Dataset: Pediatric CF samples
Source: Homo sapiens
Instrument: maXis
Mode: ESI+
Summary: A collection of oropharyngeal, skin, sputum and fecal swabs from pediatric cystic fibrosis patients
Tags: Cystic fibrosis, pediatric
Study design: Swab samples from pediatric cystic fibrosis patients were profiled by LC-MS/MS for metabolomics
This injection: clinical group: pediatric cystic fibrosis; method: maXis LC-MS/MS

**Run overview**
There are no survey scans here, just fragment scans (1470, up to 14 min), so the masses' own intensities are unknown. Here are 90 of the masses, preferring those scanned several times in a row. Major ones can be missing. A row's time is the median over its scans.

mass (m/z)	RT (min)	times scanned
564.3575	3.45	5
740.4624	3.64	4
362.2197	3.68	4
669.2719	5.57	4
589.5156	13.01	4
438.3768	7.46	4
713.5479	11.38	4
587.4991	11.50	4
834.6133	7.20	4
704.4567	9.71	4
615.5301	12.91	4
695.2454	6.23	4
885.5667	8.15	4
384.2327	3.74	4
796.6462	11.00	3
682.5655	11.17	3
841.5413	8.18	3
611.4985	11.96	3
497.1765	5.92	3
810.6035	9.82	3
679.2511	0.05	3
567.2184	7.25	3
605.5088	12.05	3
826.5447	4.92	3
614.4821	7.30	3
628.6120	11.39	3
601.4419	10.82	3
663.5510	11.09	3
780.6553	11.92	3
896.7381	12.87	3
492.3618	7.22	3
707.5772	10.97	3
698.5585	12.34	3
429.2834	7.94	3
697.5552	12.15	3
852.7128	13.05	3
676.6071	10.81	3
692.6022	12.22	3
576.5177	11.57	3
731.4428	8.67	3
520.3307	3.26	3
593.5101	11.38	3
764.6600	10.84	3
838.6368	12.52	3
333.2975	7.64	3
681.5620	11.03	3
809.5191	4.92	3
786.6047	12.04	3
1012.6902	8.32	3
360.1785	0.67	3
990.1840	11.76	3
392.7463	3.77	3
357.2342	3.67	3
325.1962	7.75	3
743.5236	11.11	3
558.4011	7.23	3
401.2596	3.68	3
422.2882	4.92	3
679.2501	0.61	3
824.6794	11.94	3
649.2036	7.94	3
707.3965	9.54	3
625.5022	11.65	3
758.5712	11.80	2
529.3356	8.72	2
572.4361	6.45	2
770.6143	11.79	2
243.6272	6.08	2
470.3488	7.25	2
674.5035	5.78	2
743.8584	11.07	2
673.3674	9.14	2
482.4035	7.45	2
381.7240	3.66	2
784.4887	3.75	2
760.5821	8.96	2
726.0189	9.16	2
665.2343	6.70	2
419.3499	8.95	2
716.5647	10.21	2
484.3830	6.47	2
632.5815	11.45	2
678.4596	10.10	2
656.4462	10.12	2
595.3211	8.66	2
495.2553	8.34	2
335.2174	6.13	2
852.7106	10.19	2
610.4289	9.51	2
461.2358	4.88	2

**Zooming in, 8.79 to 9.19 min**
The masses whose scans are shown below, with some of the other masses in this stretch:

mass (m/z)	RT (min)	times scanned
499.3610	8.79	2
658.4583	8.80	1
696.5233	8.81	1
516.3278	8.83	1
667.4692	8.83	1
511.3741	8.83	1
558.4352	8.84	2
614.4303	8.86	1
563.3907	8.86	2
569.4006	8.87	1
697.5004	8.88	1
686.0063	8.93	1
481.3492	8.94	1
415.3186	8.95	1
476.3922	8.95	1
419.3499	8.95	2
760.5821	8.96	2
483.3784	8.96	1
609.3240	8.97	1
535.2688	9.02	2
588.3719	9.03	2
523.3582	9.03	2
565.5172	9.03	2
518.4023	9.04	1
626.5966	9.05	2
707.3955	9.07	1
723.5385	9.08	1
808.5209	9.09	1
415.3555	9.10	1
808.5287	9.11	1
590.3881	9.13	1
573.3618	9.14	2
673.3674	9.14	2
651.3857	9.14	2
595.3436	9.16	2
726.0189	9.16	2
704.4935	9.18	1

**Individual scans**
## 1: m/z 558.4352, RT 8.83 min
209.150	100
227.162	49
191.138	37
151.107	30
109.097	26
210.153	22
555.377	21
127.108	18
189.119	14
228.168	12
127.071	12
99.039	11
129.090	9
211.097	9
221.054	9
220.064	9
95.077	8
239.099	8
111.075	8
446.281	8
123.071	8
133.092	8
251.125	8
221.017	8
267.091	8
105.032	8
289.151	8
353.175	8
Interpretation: Tentative composition C31H60NO7+. A better scan would help confirm this. Much of the strong signal is not assigned to this ion.

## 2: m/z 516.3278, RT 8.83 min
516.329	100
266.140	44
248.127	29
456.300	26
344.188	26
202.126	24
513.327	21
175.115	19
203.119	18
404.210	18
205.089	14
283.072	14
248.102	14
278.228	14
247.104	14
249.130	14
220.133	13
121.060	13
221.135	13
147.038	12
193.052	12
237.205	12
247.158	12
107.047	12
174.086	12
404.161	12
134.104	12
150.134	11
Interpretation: Not annotated.

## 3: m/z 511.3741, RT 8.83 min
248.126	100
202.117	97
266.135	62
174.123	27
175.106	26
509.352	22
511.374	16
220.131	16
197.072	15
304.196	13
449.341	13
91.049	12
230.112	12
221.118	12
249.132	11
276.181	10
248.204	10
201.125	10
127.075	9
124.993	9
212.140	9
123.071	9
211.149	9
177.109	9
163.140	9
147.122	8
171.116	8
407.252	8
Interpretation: Fragments with one fitting formula: 174.123 C7H16N3O2+, 171.116 C13H15+, 127.075 C7H11O2+.

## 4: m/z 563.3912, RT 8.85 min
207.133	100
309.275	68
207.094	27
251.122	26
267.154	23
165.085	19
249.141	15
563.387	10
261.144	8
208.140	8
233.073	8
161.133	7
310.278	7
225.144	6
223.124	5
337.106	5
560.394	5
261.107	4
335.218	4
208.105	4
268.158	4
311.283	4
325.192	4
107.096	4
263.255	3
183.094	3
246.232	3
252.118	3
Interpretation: Tentative composition C31H56NaO7+. This ion alone may not settle the call. Much of the strong signal is not assigned to this ion.

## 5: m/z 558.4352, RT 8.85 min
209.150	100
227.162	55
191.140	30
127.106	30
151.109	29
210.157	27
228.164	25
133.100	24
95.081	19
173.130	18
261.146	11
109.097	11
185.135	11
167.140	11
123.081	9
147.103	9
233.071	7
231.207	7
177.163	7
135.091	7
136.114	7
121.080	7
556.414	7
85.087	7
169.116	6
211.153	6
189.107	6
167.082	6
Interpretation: Tentative composition C31H60NO7+. A better scan would help confirm this. Much of the strong signal is not assigned to this ion.

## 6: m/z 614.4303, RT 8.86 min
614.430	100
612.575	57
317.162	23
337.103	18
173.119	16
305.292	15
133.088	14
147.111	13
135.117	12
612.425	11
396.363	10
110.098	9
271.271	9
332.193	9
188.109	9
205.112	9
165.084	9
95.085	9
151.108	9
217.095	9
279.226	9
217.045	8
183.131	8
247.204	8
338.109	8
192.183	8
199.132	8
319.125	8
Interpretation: Fragments with one fitting formula: 135.117 C10H15+, 95.085 C7H11+.

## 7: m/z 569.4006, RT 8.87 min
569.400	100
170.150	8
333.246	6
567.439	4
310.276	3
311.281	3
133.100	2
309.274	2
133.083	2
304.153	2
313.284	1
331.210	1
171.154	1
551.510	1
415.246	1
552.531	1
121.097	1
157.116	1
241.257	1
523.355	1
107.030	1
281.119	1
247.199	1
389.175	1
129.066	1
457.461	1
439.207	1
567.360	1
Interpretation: Tentative composition C30H58NaO8+. This ion alone may not settle the call.

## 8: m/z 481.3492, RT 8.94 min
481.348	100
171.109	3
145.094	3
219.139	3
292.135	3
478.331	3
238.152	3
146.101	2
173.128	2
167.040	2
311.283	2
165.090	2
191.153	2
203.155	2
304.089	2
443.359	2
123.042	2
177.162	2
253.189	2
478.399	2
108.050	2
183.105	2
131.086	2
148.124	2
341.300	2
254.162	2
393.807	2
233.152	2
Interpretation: Tentative composition C26H50NaO6+. This ion alone may not settle the call.

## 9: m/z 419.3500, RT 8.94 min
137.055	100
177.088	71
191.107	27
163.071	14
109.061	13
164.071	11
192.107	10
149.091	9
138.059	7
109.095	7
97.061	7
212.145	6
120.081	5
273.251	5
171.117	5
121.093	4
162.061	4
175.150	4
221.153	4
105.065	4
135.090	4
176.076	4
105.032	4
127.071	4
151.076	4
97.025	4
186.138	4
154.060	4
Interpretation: Fragments with one fitting formula: 149.091 C5H13N2O3+, 120.081 C8H10N+.

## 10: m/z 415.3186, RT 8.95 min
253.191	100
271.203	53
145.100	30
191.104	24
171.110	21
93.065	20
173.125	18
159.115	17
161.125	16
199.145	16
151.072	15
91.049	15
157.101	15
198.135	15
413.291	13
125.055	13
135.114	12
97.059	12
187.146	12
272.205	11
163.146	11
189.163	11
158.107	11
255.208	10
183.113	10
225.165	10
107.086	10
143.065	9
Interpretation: Ion formula C27H43O3+; adduct and structure open. Much of the strong signal is not assigned to this ion.

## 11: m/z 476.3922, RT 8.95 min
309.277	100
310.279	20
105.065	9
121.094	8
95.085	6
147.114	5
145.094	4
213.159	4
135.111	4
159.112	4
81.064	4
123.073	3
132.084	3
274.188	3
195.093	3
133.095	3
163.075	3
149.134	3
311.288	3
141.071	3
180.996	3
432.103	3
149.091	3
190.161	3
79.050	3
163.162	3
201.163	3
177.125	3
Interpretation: Ion C26H54NO6+, likely [M+NH4]+ of C26H50O6; structure open. Much of the strong signal is not assigned to this ion.

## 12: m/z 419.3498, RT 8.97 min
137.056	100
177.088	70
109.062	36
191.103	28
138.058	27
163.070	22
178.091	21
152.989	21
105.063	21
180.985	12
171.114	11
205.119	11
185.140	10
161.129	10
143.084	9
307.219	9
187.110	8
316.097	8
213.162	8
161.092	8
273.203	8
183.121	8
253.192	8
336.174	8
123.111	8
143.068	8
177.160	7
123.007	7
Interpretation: Tentative composition C27H47O3+. Much of the strong signal is not assigned to this ion.

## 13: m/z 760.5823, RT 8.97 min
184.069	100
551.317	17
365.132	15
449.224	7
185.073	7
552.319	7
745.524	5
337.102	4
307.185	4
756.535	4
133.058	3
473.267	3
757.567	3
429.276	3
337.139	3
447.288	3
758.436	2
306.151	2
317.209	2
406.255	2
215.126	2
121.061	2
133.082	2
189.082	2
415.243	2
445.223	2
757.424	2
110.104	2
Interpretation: Ion formula C42H83NO8P+; adduct and structure open.

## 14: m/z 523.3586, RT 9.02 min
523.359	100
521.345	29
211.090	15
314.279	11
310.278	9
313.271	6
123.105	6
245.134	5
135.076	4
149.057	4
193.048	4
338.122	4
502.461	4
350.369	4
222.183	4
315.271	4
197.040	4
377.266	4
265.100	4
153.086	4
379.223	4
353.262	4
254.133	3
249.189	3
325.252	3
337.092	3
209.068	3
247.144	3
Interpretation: Tentative composition C28H52NaO7+. A better scan would help confirm this.

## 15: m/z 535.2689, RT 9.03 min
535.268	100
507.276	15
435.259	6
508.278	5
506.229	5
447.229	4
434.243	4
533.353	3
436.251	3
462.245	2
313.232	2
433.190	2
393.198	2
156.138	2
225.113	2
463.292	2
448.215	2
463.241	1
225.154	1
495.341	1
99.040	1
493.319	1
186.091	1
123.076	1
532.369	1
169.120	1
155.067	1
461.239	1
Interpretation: Losses from the precursor: CO to 507.276. Fragments with one fitting formula: 156.138 C9H18NO+.

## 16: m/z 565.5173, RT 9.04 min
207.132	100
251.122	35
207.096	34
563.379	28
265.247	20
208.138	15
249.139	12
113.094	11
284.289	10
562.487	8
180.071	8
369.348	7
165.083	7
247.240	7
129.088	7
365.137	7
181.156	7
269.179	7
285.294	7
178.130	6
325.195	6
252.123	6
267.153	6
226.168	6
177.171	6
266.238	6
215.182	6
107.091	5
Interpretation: Ion formula C36H69O4+; adduct and structure open. A better scan would help confirm this. Much of the strong signal is not assigned to this ion.

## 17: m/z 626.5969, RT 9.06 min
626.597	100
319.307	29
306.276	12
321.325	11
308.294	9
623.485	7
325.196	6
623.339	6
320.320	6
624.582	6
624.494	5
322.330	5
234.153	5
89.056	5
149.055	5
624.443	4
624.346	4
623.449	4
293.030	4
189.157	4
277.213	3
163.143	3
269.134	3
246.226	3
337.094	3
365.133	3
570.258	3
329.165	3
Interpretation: Fragments with one fitting formula: 163.143 C7H19N2O2+.

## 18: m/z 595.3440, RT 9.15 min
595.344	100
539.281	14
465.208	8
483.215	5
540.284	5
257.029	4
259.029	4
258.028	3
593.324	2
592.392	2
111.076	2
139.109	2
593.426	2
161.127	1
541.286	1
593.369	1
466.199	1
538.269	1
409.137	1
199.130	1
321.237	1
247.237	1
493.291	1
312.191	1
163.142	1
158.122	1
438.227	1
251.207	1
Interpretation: Losses from the precursor: C4H8 to 539.281.

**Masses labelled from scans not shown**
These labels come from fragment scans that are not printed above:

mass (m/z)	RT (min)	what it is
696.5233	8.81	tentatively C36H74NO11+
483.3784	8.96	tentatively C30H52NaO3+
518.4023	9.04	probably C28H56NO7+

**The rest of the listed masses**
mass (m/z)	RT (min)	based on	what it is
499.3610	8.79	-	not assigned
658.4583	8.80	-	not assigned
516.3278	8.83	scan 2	not assigned
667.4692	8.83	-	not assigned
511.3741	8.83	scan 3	not assigned
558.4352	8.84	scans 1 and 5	tentatively C31H60NO7+ (the spectrum may be mixed)
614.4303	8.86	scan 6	not assigned
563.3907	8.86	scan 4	tentatively C31H56NaO7+ (the spectrum may be mixed)
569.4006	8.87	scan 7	tentatively C30H58NaO8+
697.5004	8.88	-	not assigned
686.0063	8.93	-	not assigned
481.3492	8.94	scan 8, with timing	probably [M+Na]+ of the molecule that gives 476.3922 (C26H50O6)
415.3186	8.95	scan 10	probably C27H43O3+ (the spectrum may be mixed)
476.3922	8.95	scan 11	probably C26H50O6 [M+NH4]+ (the spectrum may be mixed)
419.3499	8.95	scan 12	tentatively C27H47O3+ (the spectrum may be mixed)
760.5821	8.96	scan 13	probably C42H83NO8P+
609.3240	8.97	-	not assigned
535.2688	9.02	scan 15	not assigned
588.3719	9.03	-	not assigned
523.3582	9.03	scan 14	tentatively C28H52NaO7+
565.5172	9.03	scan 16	probably C36H69O4+ (the spectrum may be mixed)
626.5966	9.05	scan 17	not assigned
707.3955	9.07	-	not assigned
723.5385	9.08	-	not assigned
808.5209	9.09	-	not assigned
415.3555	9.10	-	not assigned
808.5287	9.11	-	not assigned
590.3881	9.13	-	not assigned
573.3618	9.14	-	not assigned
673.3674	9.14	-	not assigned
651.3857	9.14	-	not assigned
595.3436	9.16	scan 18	not assigned
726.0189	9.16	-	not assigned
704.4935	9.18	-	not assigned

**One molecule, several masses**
- At 8.95 min, 2 masses probably come from one molecule, C26H50O6: 476.3922 [M+NH4]+ and 481.3492 [M+Na]+.